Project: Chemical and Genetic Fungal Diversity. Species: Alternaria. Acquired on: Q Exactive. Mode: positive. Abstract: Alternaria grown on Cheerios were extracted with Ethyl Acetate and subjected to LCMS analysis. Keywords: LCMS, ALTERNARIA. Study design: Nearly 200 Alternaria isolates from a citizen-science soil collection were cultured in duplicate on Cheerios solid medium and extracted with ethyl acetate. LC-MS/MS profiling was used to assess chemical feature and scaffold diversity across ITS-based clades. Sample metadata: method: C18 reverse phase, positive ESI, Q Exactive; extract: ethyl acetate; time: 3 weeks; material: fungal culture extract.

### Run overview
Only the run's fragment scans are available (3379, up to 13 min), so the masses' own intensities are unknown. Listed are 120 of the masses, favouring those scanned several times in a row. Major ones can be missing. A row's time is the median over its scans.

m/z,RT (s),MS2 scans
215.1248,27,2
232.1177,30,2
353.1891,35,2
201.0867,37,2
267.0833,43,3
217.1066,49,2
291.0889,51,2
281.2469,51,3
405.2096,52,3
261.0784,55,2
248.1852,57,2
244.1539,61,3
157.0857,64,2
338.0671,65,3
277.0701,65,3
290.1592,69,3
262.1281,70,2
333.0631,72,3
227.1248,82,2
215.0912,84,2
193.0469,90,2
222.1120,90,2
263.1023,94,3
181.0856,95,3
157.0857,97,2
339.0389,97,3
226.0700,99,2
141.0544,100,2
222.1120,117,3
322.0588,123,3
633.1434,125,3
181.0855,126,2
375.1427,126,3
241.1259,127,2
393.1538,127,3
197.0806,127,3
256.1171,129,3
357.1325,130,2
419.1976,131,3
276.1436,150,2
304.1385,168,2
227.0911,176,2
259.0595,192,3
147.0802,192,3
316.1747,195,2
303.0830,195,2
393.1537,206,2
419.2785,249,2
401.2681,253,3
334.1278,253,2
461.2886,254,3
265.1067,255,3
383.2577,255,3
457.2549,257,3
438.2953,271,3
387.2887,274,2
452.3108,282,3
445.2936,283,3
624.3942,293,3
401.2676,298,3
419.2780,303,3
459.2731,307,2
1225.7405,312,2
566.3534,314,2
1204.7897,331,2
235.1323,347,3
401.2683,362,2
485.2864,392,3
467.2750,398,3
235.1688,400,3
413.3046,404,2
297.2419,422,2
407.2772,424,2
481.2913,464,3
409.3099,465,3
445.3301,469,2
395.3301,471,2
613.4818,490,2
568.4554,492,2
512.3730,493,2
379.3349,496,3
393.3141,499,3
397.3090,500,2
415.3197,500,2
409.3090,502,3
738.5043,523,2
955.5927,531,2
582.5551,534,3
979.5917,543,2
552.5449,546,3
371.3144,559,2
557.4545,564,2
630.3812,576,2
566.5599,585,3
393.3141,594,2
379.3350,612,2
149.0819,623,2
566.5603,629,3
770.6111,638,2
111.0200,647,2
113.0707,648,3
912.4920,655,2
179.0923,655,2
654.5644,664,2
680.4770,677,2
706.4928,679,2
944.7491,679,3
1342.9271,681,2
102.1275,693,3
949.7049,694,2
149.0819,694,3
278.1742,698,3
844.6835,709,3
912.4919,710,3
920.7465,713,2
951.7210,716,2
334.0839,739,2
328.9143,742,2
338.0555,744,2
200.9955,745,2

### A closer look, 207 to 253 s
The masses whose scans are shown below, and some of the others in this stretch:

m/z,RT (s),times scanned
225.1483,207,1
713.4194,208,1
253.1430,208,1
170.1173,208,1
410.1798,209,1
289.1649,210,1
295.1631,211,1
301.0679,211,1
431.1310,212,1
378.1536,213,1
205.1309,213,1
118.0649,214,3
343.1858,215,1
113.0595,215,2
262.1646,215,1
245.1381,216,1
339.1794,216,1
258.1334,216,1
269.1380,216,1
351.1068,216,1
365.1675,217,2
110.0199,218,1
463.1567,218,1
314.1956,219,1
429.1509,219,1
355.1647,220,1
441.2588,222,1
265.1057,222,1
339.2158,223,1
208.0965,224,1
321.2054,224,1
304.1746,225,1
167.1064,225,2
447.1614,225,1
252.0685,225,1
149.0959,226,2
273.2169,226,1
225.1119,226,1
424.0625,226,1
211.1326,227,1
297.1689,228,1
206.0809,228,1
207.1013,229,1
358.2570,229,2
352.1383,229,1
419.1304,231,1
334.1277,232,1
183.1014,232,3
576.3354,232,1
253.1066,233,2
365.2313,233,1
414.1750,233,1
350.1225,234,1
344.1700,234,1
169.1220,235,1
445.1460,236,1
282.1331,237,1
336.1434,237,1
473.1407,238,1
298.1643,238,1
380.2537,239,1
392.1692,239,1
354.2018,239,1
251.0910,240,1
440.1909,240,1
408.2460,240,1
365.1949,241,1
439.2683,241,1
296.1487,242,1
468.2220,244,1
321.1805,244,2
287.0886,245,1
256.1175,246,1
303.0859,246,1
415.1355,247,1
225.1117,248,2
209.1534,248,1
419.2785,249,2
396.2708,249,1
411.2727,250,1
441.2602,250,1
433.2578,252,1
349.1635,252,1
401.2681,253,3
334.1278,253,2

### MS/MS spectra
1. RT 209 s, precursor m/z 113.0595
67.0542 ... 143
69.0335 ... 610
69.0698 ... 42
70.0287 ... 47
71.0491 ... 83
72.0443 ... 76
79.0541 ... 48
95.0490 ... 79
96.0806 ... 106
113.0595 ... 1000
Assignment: The ion is C6H9O2+.
Peak assignments: 67.0542 C5H7+ | 69.0335 C4H5O+ | 69.0698 C5H9+ | 71.0491 C4H7O+ | 95.0490 C6H7O+ | 113.0595 precursor
Chance of each structure for C6H10O3 [M+H-H2O]+: (Hydroxyethyl)methacrylate, C=C(C)C(=O)OCCO (14%) | none of these (86%)

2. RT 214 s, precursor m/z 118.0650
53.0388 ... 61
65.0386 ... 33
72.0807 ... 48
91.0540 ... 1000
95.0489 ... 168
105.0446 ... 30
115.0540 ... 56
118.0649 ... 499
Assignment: The ion is C8H8N+.
Peak assignments: 53.0388 C4H5+ | 91.0540 C7H7+ | 118.0649 precursor

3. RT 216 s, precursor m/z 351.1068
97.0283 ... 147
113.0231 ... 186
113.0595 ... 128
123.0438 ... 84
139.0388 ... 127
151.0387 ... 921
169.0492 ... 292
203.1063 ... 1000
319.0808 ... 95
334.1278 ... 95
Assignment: The ion is C17H19O8+.
Peak assignments: 97.0283 C5H5O2+ | 113.0231 C5H5O3+ | 113.0595 C6H9O2+ | 123.0438 C7H7O2+ | 139.0388 C7H7O3+ | 151.0387 C8H7O3+ | 169.0492 C8H9O4+ | 203.1063 C13H15O2+ | 319.0808 C16H15O7+

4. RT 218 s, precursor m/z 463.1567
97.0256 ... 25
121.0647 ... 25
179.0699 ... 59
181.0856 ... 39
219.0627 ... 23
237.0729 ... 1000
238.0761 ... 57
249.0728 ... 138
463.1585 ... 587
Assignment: C21H28NaO10+; most likely C21H28O10 as [M+Na]+. No structure assigned. Class: Prenol lipids.
Peak assignments: 179.0699 C10H11O3+ | 237.0729 C10H14NaO5+ | 249.0728 C11H14NaO5+ | 463.1585 precursor

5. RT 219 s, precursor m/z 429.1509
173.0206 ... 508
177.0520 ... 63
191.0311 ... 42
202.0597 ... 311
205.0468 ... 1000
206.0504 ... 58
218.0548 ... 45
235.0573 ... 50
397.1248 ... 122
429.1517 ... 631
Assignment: C21H26NaO8+; most likely C21H26O8 as [M+Na]+. No structure assigned.
Peak assignments: 173.0206 C8H6NaO3+ | 177.0520 C8H10NaO3+ | 191.0311 C8H8NaO4+ | 202.0597 C10H11NaO3+• | 205.0468 C9H10NaO4+ | 235.0573 C10H12NaO5+ | 397.1248 C20H22NaO7+ | 429.1517 precursor

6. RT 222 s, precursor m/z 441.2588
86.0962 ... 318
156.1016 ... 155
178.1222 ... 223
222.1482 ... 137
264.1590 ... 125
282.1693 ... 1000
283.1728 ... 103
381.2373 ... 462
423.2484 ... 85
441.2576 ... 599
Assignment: Best formula C22H36N2O7 as [M+H]+; not identified further.
Peak assignments: 86.0962 C5H12N+ | 156.1016 C8H14NO2+ | 178.1222 C11H16NO+ | 222.1482 C13H20NO2+ | 264.1590 C15H22NO3+ | 282.1693 C15H24NO4+ | 381.2373 C20H33N2O5+ | 423.2484 C22H35N2O6+ | 441.2576 precursor

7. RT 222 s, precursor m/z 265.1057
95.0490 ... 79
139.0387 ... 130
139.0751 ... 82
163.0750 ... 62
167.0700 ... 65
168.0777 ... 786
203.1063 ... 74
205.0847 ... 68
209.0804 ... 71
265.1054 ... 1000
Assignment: C14H17O5+; most likely C14H16O5 as [M+H]+. No structure assigned. Class: Pyrans.
Peak assignments: 95.0490 C6H7O+ | 139.0387 C7H7O3+ | 139.0751 C8H11O2+ | 163.0750 C10H11O2+ | 167.0700 C9H11O3+ | 168.0777 C9H12O3+• | 203.1063 C13H15O2+ | 205.0847 C12H13O3+ | 209.0804 C11H13O4+ | 265.1054 precursor
Chance of each structure for C14H16O5 [M+H]+: COc1cc(C(C)C2OC(=O)C=C2C)oc(=O)c1C (49%) | none of these (51%)

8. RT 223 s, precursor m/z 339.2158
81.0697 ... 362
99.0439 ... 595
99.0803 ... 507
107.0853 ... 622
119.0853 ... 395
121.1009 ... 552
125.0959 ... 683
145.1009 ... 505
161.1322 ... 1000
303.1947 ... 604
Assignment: The ion is C19H31O5+.
Peak assignments: 81.0697 C6H9+ | 99.0439 C5H7O2+ | 99.0803 C6H11O+ | 107.0853 C8H11+ | 119.0853 C9H11+ | 121.1009 C9H13+ | 125.0959 C8H13O+ | 145.1009 C11H13+ | 161.1322 C12H17+ | 303.1947 C19H27O3+

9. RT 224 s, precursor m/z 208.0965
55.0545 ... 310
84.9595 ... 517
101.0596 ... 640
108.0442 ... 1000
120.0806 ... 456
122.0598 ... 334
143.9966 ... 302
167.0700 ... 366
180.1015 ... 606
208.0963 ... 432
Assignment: The ion is C11H14NO3+.
Peak assignments: 55.0545 C4H7+ | 101.0596 C5H9O2+ | 108.0442 C6H6NO+ | 120.0806 C8H10N+ | 122.0598 C7H8NO+ | 167.0700 C9H11O3+ | 180.1015 C10H14NO2+ | 208.0963 precursor
Chance of each structure: 5-[2-formyl-5-(hydroxymethyl)pyrrol-1-yl]pentanoic acid, O=Cc1ccc(CO)n1CCCCC(=O)O as [M+H-H2O]+ (in silico) (6%) | CC(C)C1C(=O)OCc2ccc(C=O)n21 as [M+H]+ (6%) | CC(CC(=O)O)Cn1c(C=O)ccc1CO as [M+H-H2O]+ (in silico) (3%) | none of these (85%)

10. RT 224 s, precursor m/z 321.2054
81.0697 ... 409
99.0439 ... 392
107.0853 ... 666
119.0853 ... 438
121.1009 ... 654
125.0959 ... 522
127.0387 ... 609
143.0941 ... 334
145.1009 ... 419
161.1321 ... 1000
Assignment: The ion is C19H29O4+.
Peak assignments: 81.0697 C6H9+ | 99.0439 C5H7O2+ | 107.0853 C8H11+ | 119.0853 C9H11+ | 121.1009 C9H13+ | 125.0959 C8H13O+ | 127.0387 C6H7O3+ | 145.1009 C11H13+ | 161.1321 C12H17+

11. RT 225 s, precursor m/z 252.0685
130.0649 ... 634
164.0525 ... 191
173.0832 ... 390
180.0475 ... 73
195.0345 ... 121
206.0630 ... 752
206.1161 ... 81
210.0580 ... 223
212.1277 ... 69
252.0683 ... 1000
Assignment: The ion is C12H14NO3S+.
Peak assignments: 130.0649 C9H8N+ | 164.0525 C9H10NS+ | 173.0832 C11H11NO+• | 180.0475 C9H10NOS+ | 195.0345 C9H9NO2S+• | 206.0630 C11H12NOS+ | 210.0580 C10H12NO2S+ | 252.0683 precursor

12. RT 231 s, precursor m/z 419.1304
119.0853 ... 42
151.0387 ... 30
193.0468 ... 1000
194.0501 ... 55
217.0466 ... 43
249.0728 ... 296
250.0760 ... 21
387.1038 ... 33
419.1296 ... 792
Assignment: C19H24NaO9+; most likely C19H24O9 as [M+Na]+. No structure assigned.
Peak assignments: 119.0853 C9H11+ | 193.0468 C8H10NaO4+ | 217.0466 C10H10NaO4+ | 249.0728 C11H14NaO5+ | 419.1296 precursor

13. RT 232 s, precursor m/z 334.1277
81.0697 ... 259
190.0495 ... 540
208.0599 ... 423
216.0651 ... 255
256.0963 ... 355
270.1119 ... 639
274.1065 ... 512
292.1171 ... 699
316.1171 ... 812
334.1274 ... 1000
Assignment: C17H20NO6+; most likely C17H19NO6 as [M+H]+. No structure assigned.
Peak assignments: 81.0697 C6H9+ | 190.0495 C10H8NO3+ | 208.0599 C10H10NO4+ | 216.0651 C12H10NO3+ | 256.0963 C15H14NO3+ | 270.1119 C16H16NO3+ | 274.1065 C15H16NO4+ | 292.1171 C15H18NO5+ | 316.1171 C17H18NO5+ | 334.1274 precursor

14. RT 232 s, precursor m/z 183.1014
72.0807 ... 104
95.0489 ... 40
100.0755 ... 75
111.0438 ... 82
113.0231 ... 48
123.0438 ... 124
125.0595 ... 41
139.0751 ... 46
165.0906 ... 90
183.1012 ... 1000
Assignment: The ion is C10H15O3+.
Peak assignments: 95.0489 C6H7O+ | 111.0438 C6H7O2+ | 113.0231 C5H5O3+ | 123.0438 C7H7O2+ | 125.0595 C7H9O2+ | 139.0751 C8H11O2+ | 165.0906 C10H13O2+ | 183.1012 precursor

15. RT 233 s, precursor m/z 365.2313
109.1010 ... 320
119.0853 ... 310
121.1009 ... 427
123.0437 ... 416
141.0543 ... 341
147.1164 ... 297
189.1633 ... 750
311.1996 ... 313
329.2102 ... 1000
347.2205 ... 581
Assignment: The ion is C21H33O5+.
Peak assignments: 109.1010 C8H13+ | 119.0853 C9H11+ | 121.1009 C9H13+ | 123.0437 C7H7O2+ | 141.0543 C7H9O3+ | 147.1164 C11H15+ | 189.1633 C14H21+ | 311.1996 C21H27O2+ | 329.2102 C21H29O3+ | 347.2205 C21H31O4+

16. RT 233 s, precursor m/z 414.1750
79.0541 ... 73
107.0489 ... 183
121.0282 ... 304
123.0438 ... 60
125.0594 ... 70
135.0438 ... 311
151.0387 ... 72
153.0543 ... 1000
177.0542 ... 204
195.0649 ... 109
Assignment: Comes out with scan 12, and the two masses fit one molecule, C19H24O9, as [M+Na]+ there and [M+NH4]+ here. So this ion is probably C19H28NO9+.
Peak assignments: 79.0541 C6H7+ | 107.0489 C7H7O+ | 121.0282 C7H5O2+ | 123.0438 C7H7O2+ | 125.0594 C7H9O2+ | 135.0438 C8H7O2+ | 151.0387 C8H7O3+ | 153.0543 C8H9O3+ | 177.0542 C10H9O3+ | 195.0649 C10H11O4+

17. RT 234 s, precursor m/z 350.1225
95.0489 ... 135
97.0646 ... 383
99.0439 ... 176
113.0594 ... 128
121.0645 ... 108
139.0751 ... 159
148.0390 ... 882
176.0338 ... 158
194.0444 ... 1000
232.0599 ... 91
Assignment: C17H20NO7+; most likely C17H19NO7 as [M+H]+. No structure assigned.
Peak assignments: 95.0489 C6H7O+ | 97.0646 C6H9O+ | 99.0439 C5H7O2+ | 113.0594 C6H9O2+ | 121.0645 C8H9O+ | 139.0751 C8H11O2+ | 148.0390 C8H6NO2+ | 176.0338 C9H6NO3+ | 194.0444 C9H8NO4+ | 232.0599 C12H10NO4+

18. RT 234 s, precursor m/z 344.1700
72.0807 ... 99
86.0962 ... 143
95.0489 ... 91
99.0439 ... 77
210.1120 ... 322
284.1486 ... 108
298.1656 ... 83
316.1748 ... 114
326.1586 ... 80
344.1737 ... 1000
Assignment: The ion is C16H26NO7+.
Peak assignments: 72.0807 C4H10N+ | 86.0962 C5H12N+ | 95.0489 C6H7O+ | 99.0439 C5H7O2+ | 210.1120 C11H16NO3+ | 284.1486 C14H22NO5+ | 316.1748 C15H26NO6+ | 326.1586 C16H24NO6+ | 344.1737 precursor

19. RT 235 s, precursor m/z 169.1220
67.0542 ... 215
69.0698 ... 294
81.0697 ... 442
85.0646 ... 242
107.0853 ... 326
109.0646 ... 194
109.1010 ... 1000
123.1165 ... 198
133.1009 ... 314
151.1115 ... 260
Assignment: C10H17O2+; most likely C10H16O2 as [M+H]+. No structure assigned.
Peak assignments: 67.0542 C5H7+ | 69.0698 C5H9+ | 81.0697 C6H9+ | 85.0646 C5H9O+ | 107.0853 C8H11+ | 109.0646 C7H9O+ | 109.1010 C8H13+ | 123.1165 C9H15+ | 133.1009 C10H13+ | 151.1115 C10H15O+
Chance of each structure for C10H16O2 [M+H]+: Jasmine lactone, CCC=CCC1CCCC(=O)O1 (14%) | UNII-X12NB2ST6R, CCC=CCCC1CCC(=O)O1 (4%) | none of these (82%)

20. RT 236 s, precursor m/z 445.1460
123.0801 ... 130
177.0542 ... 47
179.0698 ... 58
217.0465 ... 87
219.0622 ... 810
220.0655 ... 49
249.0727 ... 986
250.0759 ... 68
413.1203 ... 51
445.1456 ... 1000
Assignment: C21H26NaO9+; most likely C21H26O9 as [M+Na]+. No structure assigned.
Peak assignments: 123.0801 C8H11O+ | 177.0542 C10H9O3+ | 179.0698 C10H11O3+ | 217.0465 C10H10NaO4+ | 219.0622 C10H12NaO4+ | 249.0727 C11H14NaO5+ | 413.1203 C20H22NaO8+ | 445.1456 precursor

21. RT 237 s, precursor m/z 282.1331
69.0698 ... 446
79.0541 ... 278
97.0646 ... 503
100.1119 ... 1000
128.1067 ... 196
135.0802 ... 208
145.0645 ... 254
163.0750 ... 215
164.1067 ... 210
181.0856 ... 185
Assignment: The ion is C14H20NO5+.
Peak assignments: 69.0698 C5H9+ | 79.0541 C6H7+ | 97.0646 C6H9O+ | 100.1119 C6H14N+ | 128.1067 C7H14NO+ | 135.0802 C9H11O+ | 145.0645 C10H9O+ | 163.0750 C10H11O2+ | 164.1067 C10H14NO+ | 181.0856 C10H13O3+

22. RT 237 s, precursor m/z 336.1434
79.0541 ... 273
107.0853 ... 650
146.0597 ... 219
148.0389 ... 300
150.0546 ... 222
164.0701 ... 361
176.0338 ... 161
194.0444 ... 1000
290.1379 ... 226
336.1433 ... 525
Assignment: C17H22NO6+; most likely C17H21NO6 as [M+H]+. No structure assigned. Class: Carboxylic acids and derivatives.
Peak assignments: 79.0541 C6H7+ | 107.0853 C8H11+ | 146.0597 C9H8NO+ | 148.0389 C8H6NO2+ | 150.0546 C8H8NO2+ | 164.0701 C9H10NO2+ | 176.0338 C9H6NO3+ | 194.0444 C9H8NO4+ | 290.1379 C16H20NO4+ | 336.1433 precursor

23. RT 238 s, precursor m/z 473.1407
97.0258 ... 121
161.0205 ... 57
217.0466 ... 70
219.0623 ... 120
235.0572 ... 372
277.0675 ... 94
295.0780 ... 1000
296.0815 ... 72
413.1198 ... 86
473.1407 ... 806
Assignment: C22H26NaO10+; most likely C22H26O10 as [M+Na]+. No structure assigned.
Peak assignments: 97.0258 C3H6NaO2+ | 161.0205 C7H6NaO3+ | 217.0466 C10H10NaO4+ | 219.0623 C10H12NaO4+ | 235.0572 C10H12NaO5+ | 277.0675 C12H14NaO6+ | 295.0780 C12H16NaO7+ | 413.1198 C20H22NaO8+ | 473.1407 precursor

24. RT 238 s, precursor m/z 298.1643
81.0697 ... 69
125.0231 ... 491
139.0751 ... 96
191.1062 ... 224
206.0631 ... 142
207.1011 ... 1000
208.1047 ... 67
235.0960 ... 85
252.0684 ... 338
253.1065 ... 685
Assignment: C15H24NO5+; most likely C15H20O5 as [M+NH4]+. No structure assigned.
Peak assignments: 81.0697 C6H9+ | 125.0231 C6H5O3+ | 139.0751 C8H11O2+ | 191.1062 C12H15O2+ | 207.1011 C12H15O3+ | 235.0960 C13H15O4+ | 253.1065 C13H17O5+

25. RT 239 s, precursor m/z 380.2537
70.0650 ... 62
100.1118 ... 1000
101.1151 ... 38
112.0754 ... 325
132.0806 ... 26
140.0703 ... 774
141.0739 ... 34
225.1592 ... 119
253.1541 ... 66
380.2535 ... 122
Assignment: The ion is C20H34N3O4+.
Peak assignments: 70.0650 C4H8N+ | 100.1118 C6H14N+ | 112.0754 C6H10NO+ | 140.0703 C7H10NO2+ | 225.1592 C12H21N2O2+ | 253.1541 C13H21N2O3+ | 380.2535 precursor

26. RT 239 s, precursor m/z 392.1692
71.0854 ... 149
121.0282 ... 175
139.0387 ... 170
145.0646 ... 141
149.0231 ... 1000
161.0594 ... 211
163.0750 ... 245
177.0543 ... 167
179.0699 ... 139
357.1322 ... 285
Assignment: C20H26NO7+; most likely C20H22O7 as [M+NH4]+. No structure assigned.
Peak assignments: 71.0854 C5H11+ | 121.0282 C7H5O2+ | 139.0387 C7H7O3+ | 145.0646 C10H9O+ | 149.0231 C8H5O3+ | 161.0594 C10H9O2+ | 163.0750 C10H11O2+ | 177.0543 C10H9O3+ | 179.0699 C10H11O3+ | 357.1322 C20H21O6+

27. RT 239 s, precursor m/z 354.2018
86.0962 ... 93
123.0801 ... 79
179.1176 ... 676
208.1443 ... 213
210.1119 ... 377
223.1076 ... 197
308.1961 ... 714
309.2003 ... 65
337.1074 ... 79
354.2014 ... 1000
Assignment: Formula only (level 4): C17H27N3O5, [M+H]+.
Peak assignments: 86.0962 C5H12N+ | 123.0801 C8H11O+ | 179.1176 C10H15N2O+ | 208.1443 C11H18N3O+ | 210.1119 C11H16NO3+ | 223.1076 C11H15N2O3+ | 308.1961 C16H26N3O3+ | 354.2014 precursor

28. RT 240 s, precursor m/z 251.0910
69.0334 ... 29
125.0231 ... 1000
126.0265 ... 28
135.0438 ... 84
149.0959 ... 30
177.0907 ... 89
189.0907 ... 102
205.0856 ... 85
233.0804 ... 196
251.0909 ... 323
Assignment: The ion is C13H15O5+.
Peak assignments: 125.0231 C6H5O3+ | 135.0438 C8H7O2+ | 177.0907 C11H13O2+ | 189.0907 C12H13O2+ | 205.0856 C12H13O3+ | 233.0804 C13H13O4+ | 251.0909 precursor

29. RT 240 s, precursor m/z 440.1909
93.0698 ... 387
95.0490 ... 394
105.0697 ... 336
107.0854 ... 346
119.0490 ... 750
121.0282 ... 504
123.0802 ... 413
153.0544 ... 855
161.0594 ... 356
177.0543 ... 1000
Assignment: Comes out with scan 20, and the two masses fit one molecule, C21H26O9, as [M+Na]+ there and [M+NH4]+ here. The ion is then C21H30NO9+.
Peak assignments: 93.0698 C7H9+ | 95.0490 C6H7O+ | 105.0697 C8H9+ | 107.0854 C8H11+ | 119.0490 C8H7O+ | 121.0282 C7H5O2+ | 123.0802 C8H11O+ | 153.0544 C8H9O3+ | 161.0594 C10H9O2+ | 177.0543 C10H9O3+

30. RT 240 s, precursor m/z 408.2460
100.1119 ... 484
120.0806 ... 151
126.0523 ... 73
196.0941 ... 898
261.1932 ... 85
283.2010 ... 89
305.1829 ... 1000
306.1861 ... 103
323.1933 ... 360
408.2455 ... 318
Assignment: C19H35N3NaO5+; most likely C19H35N3O5 as [M+Na]+. No structure assigned. Class: Carboxylic acids and derivatives.
Peak assignments: 100.1119 C6H14N+ | 120.0806 C8H10N+ | 126.0523 C4H9NNaO2+ | 196.0941 C8H15NNaO3+ | 261.1932 C14H26N2NaO+ | 283.2010 C15H27N2O3+ | 305.1829 C15H26N2NaO3+ | 323.1933 C15H28N2NaO4+ | 408.2455 precursor

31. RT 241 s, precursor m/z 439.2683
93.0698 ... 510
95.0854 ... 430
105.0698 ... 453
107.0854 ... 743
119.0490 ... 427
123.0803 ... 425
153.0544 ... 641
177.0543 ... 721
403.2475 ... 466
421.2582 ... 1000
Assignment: The ion is C24H39O7+.
Peak assignments: 93.0698 C7H9+ | 95.0854 C7H11+ | 105.0698 C8H9+ | 107.0854 C8H11+ | 119.0490 C8H7O+ | 123.0803 C8H11O+ | 153.0544 C8H9O3+ | 177.0543 C10H9O3+ | 403.2475 C24H35O5+ | 421.2582 C24H37O6+

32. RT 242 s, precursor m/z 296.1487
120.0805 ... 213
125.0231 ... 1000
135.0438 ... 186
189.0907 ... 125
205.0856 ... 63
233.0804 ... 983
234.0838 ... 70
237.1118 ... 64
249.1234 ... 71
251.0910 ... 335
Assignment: The ion is C15H22NO5+.
Peak assignments: 125.0231 C6H5O3+ | 135.0438 C8H7O2+ | 189.0907 C12H13O2+ | 205.0856 C12H13O3+ | 233.0804 C13H13O4+ | 237.1118 C13H17O4+ | 251.0910 C13H15O5+

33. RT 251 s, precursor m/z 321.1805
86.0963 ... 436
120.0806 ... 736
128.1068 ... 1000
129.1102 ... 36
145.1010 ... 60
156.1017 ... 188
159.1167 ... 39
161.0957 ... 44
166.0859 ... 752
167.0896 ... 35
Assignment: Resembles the [M+H]+ spectrum of Valylphenylalanine (CC(C)C(N)C(=O)NC(Cc1ccccc1)C(=O)O, m/z 265.1547); the precursor differs by +C3H4O. Formula C17H24N2O4, [M+H]+. The scaffold is a hypothesis.
Peak assignments: 120.0806 C8H10N+ | 128.1068 C7H14NO+ | 161.0957 C11H13O+ | 166.0859 C9H12NO2+

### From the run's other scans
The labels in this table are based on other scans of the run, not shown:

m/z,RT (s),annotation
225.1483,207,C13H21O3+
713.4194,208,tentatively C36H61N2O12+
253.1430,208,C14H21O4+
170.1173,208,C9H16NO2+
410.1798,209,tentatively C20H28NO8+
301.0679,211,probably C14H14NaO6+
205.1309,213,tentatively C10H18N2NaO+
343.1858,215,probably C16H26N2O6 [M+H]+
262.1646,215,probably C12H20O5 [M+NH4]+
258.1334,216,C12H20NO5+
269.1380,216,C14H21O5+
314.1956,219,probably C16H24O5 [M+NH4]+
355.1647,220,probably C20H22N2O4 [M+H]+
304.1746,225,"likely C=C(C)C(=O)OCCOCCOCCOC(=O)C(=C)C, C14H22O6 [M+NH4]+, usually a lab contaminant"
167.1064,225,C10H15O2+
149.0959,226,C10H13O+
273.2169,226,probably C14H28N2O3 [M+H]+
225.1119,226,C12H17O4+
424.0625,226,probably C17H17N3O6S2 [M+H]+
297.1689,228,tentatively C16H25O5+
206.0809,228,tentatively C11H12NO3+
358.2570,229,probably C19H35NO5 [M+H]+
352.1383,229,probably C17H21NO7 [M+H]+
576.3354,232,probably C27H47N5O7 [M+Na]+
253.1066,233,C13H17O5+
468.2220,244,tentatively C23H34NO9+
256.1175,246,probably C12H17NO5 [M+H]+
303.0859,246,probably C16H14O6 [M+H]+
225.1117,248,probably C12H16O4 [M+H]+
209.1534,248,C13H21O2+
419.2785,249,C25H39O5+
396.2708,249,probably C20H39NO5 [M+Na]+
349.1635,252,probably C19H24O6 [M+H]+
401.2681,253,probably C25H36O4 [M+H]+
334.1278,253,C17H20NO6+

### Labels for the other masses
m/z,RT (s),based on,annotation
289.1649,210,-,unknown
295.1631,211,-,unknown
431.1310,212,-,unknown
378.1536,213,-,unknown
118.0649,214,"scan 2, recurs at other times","C8H8N+ (perhaps background, or a peak's tail)"
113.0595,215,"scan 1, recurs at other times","C6H9O2+ (perhaps background, or a peak's tail)"
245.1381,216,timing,probably [M+H]+ of the molecule that gives 262.1646 (C12H20O5)
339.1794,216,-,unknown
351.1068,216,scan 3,C17H19O8+
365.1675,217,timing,probably [M+Na]+ of the molecule that gives 343.1858 (C16H26N2O6)
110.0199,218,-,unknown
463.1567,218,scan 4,probably C21H28O10 [M+Na]+
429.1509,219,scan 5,probably C21H26O8 [M+Na]+
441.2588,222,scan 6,probably C22H36N2O7 [M+H]+
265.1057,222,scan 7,probably C14H16O5 [M+H]+
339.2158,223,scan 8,C19H31O5+
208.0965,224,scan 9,C11H14NO3+
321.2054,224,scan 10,C19H29O4+
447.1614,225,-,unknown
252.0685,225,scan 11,C12H14NO3S+
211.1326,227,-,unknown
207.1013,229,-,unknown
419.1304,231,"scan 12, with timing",probably [M+Na]+ of the molecule that gives 414.1750 (C19H24O9)
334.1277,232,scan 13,probably C17H19NO6 [M+H]+
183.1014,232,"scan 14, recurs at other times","C10H15O3+ (perhaps background, or a peak's tail)"
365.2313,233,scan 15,C21H33O5+
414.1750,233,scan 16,probably C19H24O9 [M+NH4]+
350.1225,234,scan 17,probably C17H19NO7 [M+H]+
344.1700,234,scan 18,C16H26NO7+
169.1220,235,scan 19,probably C10H16O2 [M+H]+
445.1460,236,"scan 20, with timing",probably [M+Na]+ of the molecule that gives 440.1909 (C21H26O9)
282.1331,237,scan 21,C14H20NO5+
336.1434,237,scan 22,probably C17H21NO6 [M+H]+
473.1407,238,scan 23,probably C22H26O10 [M+Na]+
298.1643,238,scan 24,probably C15H20O5 [M+NH4]+
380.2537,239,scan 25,C20H34N3O4+
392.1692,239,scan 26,probably C20H22O7 [M+NH4]+
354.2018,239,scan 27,probably C17H27N3O5 [M+H]+
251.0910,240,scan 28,C13H15O5+
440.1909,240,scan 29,probably C21H26O9 [M+NH4]+
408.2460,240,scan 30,probably C19H35N3O5 [M+Na]+
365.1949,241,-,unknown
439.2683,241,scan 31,C24H39O7+
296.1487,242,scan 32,C15H22NO5+
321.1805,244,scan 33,probably C17H24N2O4 [M+H]+
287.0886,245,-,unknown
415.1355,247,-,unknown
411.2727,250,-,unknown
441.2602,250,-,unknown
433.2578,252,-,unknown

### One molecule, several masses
- At 215 s, 2 masses probably come from one molecule, C16H26N2O6: 343.1858 [M+H]+ and 365.1675 [M+Na]+.
- At 215 s, 2 masses probably come from one molecule, C12H20O5: 262.1646 [M+NH4]+ and 245.1381 [M+H]+.
- At 233 s, 2 masses probably come from one molecule, C19H24O9: 414.1750 [M+NH4]+ and 419.1304 [M+Na]+.
- At 240 s, 2 masses probably come from one molecule, C21H26O9: 440.1909 [M+NH4]+ and 445.1460 [M+Na]+.